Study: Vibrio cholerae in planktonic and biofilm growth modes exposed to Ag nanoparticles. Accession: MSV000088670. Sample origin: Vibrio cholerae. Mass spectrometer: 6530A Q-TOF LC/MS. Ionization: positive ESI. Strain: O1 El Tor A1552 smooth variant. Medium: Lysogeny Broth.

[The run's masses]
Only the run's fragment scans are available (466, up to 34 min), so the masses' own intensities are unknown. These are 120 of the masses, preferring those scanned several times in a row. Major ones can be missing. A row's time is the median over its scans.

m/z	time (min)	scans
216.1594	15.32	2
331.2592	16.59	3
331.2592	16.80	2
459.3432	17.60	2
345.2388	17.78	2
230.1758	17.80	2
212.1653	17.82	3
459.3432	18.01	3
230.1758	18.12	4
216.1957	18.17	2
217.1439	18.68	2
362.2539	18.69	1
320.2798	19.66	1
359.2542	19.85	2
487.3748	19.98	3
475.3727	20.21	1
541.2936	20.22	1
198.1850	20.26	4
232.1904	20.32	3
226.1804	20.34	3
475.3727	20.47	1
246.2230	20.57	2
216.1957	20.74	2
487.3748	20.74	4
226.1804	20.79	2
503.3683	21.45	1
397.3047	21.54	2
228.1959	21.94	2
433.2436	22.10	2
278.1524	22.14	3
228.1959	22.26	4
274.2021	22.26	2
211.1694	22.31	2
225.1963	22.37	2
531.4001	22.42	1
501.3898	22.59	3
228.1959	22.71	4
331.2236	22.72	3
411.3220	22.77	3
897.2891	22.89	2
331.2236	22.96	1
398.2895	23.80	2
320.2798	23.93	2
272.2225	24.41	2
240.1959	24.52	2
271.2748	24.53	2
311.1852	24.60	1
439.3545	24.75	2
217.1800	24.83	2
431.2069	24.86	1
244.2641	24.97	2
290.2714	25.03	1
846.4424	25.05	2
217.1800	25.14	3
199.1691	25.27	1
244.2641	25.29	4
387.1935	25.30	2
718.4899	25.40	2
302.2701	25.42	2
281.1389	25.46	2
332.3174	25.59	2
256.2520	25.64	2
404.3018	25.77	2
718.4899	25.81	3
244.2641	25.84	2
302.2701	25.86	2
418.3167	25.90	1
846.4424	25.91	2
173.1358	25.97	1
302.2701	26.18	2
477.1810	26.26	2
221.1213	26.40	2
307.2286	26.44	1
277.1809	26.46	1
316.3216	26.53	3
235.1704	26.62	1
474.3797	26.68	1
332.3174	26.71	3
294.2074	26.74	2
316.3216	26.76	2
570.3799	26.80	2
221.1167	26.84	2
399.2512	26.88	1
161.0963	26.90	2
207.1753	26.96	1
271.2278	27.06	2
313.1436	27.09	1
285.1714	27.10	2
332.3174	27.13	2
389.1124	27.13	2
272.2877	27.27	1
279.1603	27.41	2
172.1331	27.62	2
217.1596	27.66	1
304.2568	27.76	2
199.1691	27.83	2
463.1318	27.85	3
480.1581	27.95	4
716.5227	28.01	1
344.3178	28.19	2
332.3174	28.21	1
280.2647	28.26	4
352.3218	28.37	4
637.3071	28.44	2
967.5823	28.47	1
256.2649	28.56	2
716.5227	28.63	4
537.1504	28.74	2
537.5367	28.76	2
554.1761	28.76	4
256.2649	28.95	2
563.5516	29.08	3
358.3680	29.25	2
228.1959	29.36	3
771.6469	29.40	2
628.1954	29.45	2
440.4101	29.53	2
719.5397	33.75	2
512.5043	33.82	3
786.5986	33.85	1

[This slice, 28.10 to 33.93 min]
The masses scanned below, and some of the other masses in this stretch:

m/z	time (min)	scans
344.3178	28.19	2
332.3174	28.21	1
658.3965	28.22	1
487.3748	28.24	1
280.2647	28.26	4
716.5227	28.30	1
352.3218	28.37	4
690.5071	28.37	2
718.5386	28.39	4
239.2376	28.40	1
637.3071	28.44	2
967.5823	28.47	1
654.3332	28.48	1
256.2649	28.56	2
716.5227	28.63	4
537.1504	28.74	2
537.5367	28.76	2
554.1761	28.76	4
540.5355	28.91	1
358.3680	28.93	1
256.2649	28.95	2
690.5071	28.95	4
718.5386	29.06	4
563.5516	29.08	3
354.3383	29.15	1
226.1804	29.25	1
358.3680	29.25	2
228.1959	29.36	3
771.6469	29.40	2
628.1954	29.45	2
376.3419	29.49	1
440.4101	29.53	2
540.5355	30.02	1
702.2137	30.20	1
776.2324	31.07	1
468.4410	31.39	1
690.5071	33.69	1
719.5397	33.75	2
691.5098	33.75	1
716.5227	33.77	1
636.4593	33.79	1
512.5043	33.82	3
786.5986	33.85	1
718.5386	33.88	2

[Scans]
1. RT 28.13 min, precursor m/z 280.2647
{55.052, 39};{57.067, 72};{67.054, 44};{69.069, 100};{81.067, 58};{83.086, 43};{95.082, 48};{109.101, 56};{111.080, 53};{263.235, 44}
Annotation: The ion is C18H34NO+. This scan alone may not settle the call.
Peak formulas, by exact mass:
- 67.054 = C5H7+
- 69.069 = C5H9+
- 83.086 = C6H11+
- 109.101 = C8H13+
- 111.080 = C7H11O+
- 263.235 = C18H31O+ loss of NH3

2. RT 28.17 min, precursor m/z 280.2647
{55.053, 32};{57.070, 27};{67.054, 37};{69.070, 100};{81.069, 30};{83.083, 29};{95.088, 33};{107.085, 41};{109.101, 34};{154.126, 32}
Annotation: A weak lead: FA 18:2 amide, C18H33NO, [M+H]+.
Peak formulas, by exact mass:
- 55.053 = C4H7+
- 57.070 = C4H9+
- 67.054 = C5H7+
- 69.070 = C5H9+
- 81.069 = C6H9+
- 107.085 = C8H11+
- 109.101 = C8H13+

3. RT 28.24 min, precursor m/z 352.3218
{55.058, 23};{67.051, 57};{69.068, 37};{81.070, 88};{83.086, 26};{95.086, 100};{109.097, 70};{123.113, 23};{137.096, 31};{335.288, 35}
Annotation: Best ion formula, uncertain: C22H42NO2+. Some main peaks are unassigned, so the spectrum may be mixed.

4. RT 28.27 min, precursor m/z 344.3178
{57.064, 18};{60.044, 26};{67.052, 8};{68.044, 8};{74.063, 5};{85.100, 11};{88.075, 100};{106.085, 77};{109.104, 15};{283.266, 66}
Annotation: Likely N,N-bis(2-hydroxyethyl)hexadecanamide, CCCCCCCCCCCCCCCC(=O)N(CCO)CCO or a close isomer (C20H41NO3, [M+H]+).

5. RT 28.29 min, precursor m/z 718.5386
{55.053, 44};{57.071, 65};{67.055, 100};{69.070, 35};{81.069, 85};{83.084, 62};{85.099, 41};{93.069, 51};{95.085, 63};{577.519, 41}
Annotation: The ion is C39H77NO8P+. Likely class: Glycerophospholipids.
Peak formulas, by exact mass:
- 55.053 = C4H7+
- 67.055 = C5H7+
- 69.070 = C5H9+
- 81.069 = C6H9+
- 83.084 = C6H11+
- 93.069 = C7H9+
- 95.085 = C7H11+
- 577.519 = C37H69O4+

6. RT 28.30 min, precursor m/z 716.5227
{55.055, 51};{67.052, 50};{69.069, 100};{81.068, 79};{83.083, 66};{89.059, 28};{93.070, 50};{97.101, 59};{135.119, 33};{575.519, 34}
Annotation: Best ion formula, uncertain: C39H75NO8P+. Likely class: Glycerophospholipids.
Peak formulas, by exact mass:
- 55.055 = C4H7+
- 69.069 = C5H9+
- 93.070 = C7H9+
- 97.101 = C7H13+

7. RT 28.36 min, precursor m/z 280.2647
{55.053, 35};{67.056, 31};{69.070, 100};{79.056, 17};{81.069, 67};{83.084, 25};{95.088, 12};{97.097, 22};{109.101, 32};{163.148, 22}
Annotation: The ion is C18H34NO+.
Peak formulas, by exact mass:
- 55.053 = C4H7+
- 69.070 = C5H9+
- 81.069 = C6H9+
- 109.101 = C8H13+
- 163.148 = C12H19+

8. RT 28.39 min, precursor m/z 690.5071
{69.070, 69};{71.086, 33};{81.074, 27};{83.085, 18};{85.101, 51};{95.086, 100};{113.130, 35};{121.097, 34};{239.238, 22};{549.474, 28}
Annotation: Likely the lipid PE 32:1 (C37H72NO8P, [M+H]+).
Peak formulas, by exact mass:
- 69.070 = C5H9+
- 71.086 = C5H11+
- 83.085 = C6H11+
- 85.101 = C6H13+
- 95.086 = C7H11+
- 239.238 = C16H31O+

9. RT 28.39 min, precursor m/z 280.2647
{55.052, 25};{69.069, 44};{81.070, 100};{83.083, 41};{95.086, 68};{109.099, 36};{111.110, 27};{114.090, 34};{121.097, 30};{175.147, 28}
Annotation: The ion is C18H34NO+. This scan alone may not settle the call. Some main peaks are unassigned, so the spectrum may be mixed.

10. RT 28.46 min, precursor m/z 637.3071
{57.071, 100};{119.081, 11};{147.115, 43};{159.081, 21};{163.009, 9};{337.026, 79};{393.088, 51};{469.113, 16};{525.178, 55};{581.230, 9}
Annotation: Best ion formula, uncertain: C33H51O8P2+. This scan alone may not settle the call.
Possible structures for C33H50O8P2 [M+H]+ (probability):
- CC(C)(C)c1ccc(OP2(=O)OCC3(CO2)COP(=O)(Oc2ccc(C(C)(C)C)cc2C(C)(C)C)OC3)c(C(C)(C)C)c1 (0.22)
- something else (0.78)
Peak formulas, by exact mass:
- 57.071 = C4H9+
- 159.081 = C11H11O+
- 393.088 = C15H23O8P2+
- 469.113 = C21H27O8P2+
- 525.178 = C25H35O8P2+

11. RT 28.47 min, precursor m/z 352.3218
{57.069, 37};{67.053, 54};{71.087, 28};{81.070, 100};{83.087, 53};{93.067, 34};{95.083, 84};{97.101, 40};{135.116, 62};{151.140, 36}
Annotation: Best ion formula, uncertain: C22H42NO2+. Some main peaks are unassigned, so the spectrum may be mixed.

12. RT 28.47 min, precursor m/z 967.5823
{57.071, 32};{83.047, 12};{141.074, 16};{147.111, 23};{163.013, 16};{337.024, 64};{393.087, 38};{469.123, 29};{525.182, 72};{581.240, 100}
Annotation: Small ions: 147.111 C6H15N2O2+, 57.071 C4H9+. Formula: undetermined. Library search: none.

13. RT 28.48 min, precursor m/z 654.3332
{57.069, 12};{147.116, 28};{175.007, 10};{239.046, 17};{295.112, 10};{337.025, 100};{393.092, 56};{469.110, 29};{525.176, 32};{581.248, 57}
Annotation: Tentatively CC(C)(C)c1ccc(OP2(=O)OCC3(CO2)COP(=O)(Oc2ccc(C(C)(C)C)cc2C(C)(C)C)OC3)c(C(C)(C)C)c1 (C33H50O8P2, [M+NH4]+).
Possible structures for C33H50O8P2 [M+NH4]+ (probability):
- CC(C)(C)c1ccc(OP2(=O)OCC3(CO2)COP(=O)(Oc2ccc(C(C)(C)C)cc2C(C)(C)C)OC3)c(C(C)(C)C)c1 (0.70)
- something else (0.30)
Peak formulas, by exact mass:
- 57.069 = C4H9+
- 147.116 = C11H15+
- 239.046 = C11H12O4P+
- 295.112 = C22H15O+
- 525.176 = C25H35O8P2+

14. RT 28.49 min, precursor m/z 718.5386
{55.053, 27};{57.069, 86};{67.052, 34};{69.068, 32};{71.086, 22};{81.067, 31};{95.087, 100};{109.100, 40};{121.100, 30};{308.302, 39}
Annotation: The ion is C39H77NO8P+. Some main peaks are unassigned, so the spectrum may be mixed.

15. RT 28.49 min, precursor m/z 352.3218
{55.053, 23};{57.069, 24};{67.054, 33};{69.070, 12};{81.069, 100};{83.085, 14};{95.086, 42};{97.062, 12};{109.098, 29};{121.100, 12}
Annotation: Best ion formula, uncertain: C22H42NO2+.
Peak formulas, by exact mass:
- 55.053 = C4H7+
- 57.069 = C4H9+
- 67.054 = C5H7+
- 69.070 = C5H9+
- 81.069 = C6H9+
- 83.085 = C6H11+
- 95.086 = C7H11+
- 121.100 = C9H13+

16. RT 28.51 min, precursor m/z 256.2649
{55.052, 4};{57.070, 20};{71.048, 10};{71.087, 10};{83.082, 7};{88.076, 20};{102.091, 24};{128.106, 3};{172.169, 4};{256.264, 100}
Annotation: Likely Palmitamide, CCCCCCCCCCCCCCCC(N)=O or a close isomer (C16H33NO, [M+H]+). Likely class: Fatty Acyls.
Peak formulas, by exact mass:
- 57.070 = C4H9+
- 71.048 = C4H7O+
- 88.076 = C4H10NO+
- 102.091 = C5H12NO+
- 128.106 = C7H14NO+
- 172.169 = C10H22NO+ loss of C6H12
- 256.264 = C16H34NO+ precursor

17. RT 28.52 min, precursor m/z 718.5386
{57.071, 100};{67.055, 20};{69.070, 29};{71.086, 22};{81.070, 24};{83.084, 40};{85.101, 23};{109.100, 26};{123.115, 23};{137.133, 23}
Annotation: The ion is C39H77NO8P+.

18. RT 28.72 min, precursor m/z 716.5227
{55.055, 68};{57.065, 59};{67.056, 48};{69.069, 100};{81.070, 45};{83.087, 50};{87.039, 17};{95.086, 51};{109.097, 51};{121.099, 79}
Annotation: Likely formula C39H71O8P ([M+NH4]+, ion C39H75NO8P+). Likely class: Glycerophospholipids.
Peak formulas, by exact mass:
- 55.055 = C4H7+
- 69.069 = C5H9+
- 81.070 = C6H9+
- 83.087 = C6H11+
- 95.086 = C7H11+

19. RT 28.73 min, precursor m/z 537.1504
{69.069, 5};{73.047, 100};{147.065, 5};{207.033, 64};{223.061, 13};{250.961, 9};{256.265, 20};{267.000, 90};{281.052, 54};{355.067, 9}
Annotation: Reads as siloxane background ion.

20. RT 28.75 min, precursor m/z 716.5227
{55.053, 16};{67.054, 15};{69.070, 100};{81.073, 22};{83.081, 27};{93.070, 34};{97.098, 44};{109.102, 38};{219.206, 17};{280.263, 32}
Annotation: Best ion formula, uncertain: C39H75NO8P+.
Peak formulas, by exact mass:
- 55.053 = C4H7+
- 67.054 = C5H7+
- 69.070 = C5H9+
- 93.070 = C7H9+
- 109.102 = C8H13+
- 280.263 = C18H34NO+

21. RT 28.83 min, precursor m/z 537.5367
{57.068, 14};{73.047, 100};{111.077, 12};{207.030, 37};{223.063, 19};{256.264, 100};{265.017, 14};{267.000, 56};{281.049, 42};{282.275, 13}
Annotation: Best ion formula, uncertain: C34H69N2O2+.

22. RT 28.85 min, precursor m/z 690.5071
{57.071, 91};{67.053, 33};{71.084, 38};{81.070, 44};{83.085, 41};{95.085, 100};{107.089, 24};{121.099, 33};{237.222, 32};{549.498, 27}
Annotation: The ion is C37H73NO8P+.
Peak formulas, by exact mass:
- 57.071 = C4H9+
- 67.053 = C5H7+
- 71.084 = C5H11+
- 81.070 = C6H9+
- 83.085 = C6H11+
- 95.085 = C7H11+
- 237.222 = C16H29O+
- 549.498 = C32H70O4P+

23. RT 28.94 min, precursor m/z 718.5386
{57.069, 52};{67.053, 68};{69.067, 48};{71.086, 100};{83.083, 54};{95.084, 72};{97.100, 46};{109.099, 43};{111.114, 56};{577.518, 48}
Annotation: Lipid: PE 34:1 (C39H76NO8P, [M+H]+). Sum composition; the individual chains are not resolved.
Peak formulas, by exact mass:
- 57.069 = C4H9+
- 67.053 = C5H7+
- 71.086 = C5H11+
- 95.084 = C7H11+
- 97.100 = C7H13+
- 109.099 = C8H13+
- 577.518 = C37H69O4+

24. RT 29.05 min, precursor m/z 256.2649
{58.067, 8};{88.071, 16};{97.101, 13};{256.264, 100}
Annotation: Best ion formula, uncertain: C16H34NO+.

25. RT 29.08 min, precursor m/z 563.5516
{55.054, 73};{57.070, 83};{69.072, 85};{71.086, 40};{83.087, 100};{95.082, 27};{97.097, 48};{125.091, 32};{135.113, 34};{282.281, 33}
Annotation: Best ion formula, uncertain: C36H71N2O2+. This scan alone may not settle the call. Some main peaks are unassigned, so the spectrum may be mixed.

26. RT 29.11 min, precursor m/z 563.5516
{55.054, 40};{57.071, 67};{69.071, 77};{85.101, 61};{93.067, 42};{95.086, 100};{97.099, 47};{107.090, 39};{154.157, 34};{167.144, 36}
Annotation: The ion is C36H71N2O2+. This scan alone may not settle the call.
Peak formulas, by exact mass:
- 55.054 = C4H7+
- 57.071 = C4H9+
- 85.101 = C6H13+
- 93.067 = C2H9N2O2+
- 95.086 = C7H11+
- 167.144 = C11H19O+

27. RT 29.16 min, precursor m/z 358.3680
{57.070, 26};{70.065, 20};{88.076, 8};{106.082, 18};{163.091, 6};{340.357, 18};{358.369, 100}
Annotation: The ion is C22H48NO2+.
Peak formulas, by exact mass:
- 57.070 = C4H9+
- 340.357 = C22H46NO+ loss of H2O
- 358.369 = C22H48NO2+ precursor

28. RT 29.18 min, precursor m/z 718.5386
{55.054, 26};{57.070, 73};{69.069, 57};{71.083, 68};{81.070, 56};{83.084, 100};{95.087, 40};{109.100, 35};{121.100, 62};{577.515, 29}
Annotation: The ion is C39H77NO8P+.
Peak formulas, by exact mass:
- 55.054 = C4H7+
- 57.070 = C4H9+
- 69.069 = C5H9+
- 81.070 = C6H9+
- 109.100 = C8H13+
- 121.100 = C9H13+
- 577.515 = C37H69O4+

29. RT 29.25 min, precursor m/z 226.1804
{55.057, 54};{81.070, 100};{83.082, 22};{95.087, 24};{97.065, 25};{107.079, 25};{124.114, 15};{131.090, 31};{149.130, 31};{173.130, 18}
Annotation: Best ion formula, uncertain: C13H24NO2+. Some main peaks are unassigned, so the spectrum may be mixed.

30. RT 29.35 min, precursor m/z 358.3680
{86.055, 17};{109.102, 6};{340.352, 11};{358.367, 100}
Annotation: The ion is C22H48NO2+. This scan alone may not settle the call.

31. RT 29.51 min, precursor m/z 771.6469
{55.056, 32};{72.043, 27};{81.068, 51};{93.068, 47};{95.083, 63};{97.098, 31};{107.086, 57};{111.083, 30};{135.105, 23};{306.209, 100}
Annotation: A weak lead: HexCer 38:2;O2, C44H83NO8, [M+NH4]+.
Peak formulas, by exact mass:
- 55.056 = C4H7+
- 93.068 = C7H9+
- 107.086 = C8H11+

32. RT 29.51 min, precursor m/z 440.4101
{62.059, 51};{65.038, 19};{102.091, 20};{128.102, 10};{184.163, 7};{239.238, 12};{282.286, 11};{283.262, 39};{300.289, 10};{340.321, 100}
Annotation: Likely formula C27H53NO3 ([M+H]+, ion C27H54NO3+).
Possible structures for C27H53NO3 [M+H]+ (probability):
- CCCCCCCCCCCCCCCC(=O)OCCN1C(C)(C)CC(O)CC1(C)C (in silico) (0.20)
- something else (0.80)
Peak formulas, by exact mass:
- 62.059 = C2H8NO+
- 65.038 = C5H5+
- 102.091 = C5H12NO+
- 239.238 = C16H31O+
- 283.262 = C18H35O2+
- 300.289 = C18H38NO2+
- 340.321 = C21H42NO2+

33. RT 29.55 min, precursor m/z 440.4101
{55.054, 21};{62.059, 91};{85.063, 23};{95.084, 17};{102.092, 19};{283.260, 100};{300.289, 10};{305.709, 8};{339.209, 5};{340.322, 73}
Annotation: Likely formula C27H53NO3 ([M+H]+, ion C27H54NO3+).
Possible structures for C27H53NO3 [M+H]+ (probability):
- CCCCCCCCCCCCCCCC(=O)OCCN1C(C)(C)CC(O)CC1(C)C (in silico) (0.20)
- something else (0.80)
Peak formulas, by exact mass:
- 55.054 = C4H7+
- 62.059 = C2H8NO+
- 85.063 = C5H9O+
- 95.084 = C7H11+
- 102.092 = C5H12NO+
- 300.289 = C18H38NO2+
- 340.322 = C21H42NO2+

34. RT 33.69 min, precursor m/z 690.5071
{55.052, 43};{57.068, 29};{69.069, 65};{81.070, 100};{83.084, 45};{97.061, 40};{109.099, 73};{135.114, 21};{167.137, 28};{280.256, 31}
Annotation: Likely formula C37H72NO8P ([M+H]+, ion C37H73NO8P+). Likely class: Glycerophospholipids.
Peak formulas, by exact mass:
- 57.068 = C4H9+
- 69.069 = C5H9+
- 81.070 = C6H9+
- 109.099 = C8H13+

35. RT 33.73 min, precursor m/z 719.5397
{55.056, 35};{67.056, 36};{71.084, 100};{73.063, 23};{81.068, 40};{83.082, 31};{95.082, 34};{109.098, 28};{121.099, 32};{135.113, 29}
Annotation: Best ion formula, uncertain: C38H76N2O8P+.

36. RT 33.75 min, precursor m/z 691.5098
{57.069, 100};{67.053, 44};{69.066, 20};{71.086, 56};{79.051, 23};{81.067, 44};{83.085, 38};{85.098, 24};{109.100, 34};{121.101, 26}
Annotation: Likely the lipid PE 32:1 (C37H72NO8P, [M+H]+). The selected precursor is its M+1 isotope peak.

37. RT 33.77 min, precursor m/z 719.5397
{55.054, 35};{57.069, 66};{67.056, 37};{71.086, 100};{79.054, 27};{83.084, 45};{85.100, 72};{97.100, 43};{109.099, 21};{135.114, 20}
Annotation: Best ion formula, uncertain: C38H76N2O8P+.
Peak formulas, by exact mass:
- 55.054 = C4H7+
- 57.069 = C4H9+
- 71.086 = C5H11+
- 79.054 = C6H7+
- 83.084 = C6H11+
- 85.100 = C6H13+
- 97.100 = C7H13+
- 135.114 = C5H15N2O2+

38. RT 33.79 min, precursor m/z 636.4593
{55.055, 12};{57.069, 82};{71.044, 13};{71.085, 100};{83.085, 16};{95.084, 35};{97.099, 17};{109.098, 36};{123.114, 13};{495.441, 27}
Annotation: Best ion formula, uncertain: C33H67NO8P+. Likely class: Glycerophospholipids.
Peak formulas, by exact mass:
- 55.055 = C4H7+
- 57.069 = C4H9+
- 71.085 = C5H11+
- 83.085 = C6H11+
- 95.084 = C7H11+
- 495.441 = C31H59O4+

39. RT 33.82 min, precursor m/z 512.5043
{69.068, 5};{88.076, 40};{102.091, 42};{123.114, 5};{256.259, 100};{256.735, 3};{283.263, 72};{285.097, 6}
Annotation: The ion is C32H66NO3+.
Peak formulas, by exact mass:
- 88.076 = C4H10NO+
- 102.091 = C5H12NO+
- 283.263 = C18H35O2+

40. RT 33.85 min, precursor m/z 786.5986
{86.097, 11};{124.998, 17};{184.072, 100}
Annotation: The ion is C44H85NO8P+. Likely class: Glycerophospholipids.
Peak formulas, by exact mass:
- 86.097 = C5H12N+
- 124.998 = C2H6O4P+
- 184.072 = C5H15NO4P+

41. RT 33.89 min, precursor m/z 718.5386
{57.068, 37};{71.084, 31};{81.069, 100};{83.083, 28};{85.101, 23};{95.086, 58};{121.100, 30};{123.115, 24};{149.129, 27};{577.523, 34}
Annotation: phosphatidylethanolamine; PE 34:1; C39H76NO8P; [M+H]+. Only the total of carbons and double bonds is known.
Peak formulas, by exact mass:
- 57.068 = C4H9+
- 81.069 = C6H9+
- 85.101 = C6H13+
- 95.086 = C7H11+
- 121.100 = C9H13+
- 123.115 = C9H15+
- 577.523 = C37H69O4+

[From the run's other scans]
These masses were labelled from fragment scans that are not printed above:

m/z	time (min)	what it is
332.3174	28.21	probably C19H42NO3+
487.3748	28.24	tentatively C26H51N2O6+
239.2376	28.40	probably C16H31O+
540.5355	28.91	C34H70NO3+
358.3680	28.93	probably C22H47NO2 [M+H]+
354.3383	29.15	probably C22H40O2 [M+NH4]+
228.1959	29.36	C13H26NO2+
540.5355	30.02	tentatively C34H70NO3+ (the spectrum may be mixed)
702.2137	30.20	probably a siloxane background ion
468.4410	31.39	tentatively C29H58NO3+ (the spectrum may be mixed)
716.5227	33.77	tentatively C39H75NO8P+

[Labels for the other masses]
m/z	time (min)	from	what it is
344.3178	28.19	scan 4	likely N,N-bis(2-hydroxyethyl)hexadecanamide or an isomer, C20H41NO3 [M+H]+, usually a lab contaminant
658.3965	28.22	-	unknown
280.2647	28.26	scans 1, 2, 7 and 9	tentatively FA 18:2 amide, C18H33NO [M+H]+
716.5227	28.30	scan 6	tentatively C39H75NO8P+
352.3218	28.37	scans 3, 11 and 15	tentatively C22H42NO2+ (the spectrum may be mixed)
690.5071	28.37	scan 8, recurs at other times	likely PE 32:1, C37H72NO8P [M+H]+ (perhaps background, or a peak's tail)
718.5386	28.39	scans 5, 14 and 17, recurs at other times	C39H77NO8P+ (perhaps background, or a peak's tail)
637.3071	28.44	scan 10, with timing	probably [M+H]+ of the molecule that gives 654.3332 (C33H50O8P2), usually a lab contaminant
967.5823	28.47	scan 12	unknown
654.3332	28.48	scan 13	tentatively CC(C)(C)c1ccc(OP2(=O)OCC3(CO2)COP(=O)(Oc2ccc(C(C)(C)C)cc2C(C)(C)C)OC3)c(C(C)(C)C)c1, C33H50O8P2 [M+NH4]+, usually a lab contaminant
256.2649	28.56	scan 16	likely Palmitamide or an isomer, C16H33NO [M+H]+, usually a lab contaminant
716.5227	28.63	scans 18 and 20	probably C39H71O8P [M+NH4]+
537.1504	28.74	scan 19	probably a siloxane background ion
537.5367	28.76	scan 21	tentatively C34H69N2O2+
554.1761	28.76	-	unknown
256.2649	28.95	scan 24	tentatively C16H34NO+
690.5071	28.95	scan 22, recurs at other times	C37H73NO8P+ (perhaps background, or a peak's tail)
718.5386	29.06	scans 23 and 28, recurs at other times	PE 34:1, C39H76NO8P [M+H]+ (perhaps background, or a peak's tail)
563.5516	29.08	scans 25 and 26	tentatively C36H71N2O2+ (the spectrum may be mixed)
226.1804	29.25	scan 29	tentatively C13H24NO2+ (the spectrum may be mixed)
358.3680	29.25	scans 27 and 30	C22H48NO2+
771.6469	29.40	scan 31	tentatively HexCer 38:2;O2, C44H83NO8 [M+NH4]+
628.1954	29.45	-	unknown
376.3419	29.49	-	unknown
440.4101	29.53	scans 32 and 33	probably C27H53NO3 [M+H]+
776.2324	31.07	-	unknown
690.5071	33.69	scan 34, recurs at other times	probably C37H72NO8P [M+H]+ (perhaps background, or a peak's tail)
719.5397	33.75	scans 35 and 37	tentatively C38H76N2O8P+
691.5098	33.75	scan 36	perhaps an isotope peak of C37H73NO8P+
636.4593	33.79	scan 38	tentatively C33H67NO8P+
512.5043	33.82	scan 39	C32H66NO3+
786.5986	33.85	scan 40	C44H85NO8P+
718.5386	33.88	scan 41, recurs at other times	PE 34:1, C39H76NO8P [M+H]+ (perhaps background, or a peak's tail)

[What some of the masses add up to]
- At 28.48 min, 2 masses probably come from one molecule, tentatively CC(C)(C)c1ccc(OP2(=O)OCC3(CO2)COP(=O)(Oc2ccc(C(C)(C)C)cc2C(C)(C)C)OC3)c(C(C)(C)C)c1 (C33H50O8P2), usually a lab contaminant: 654.3332 [M+NH4]+ and 637.3071 [M+H]+.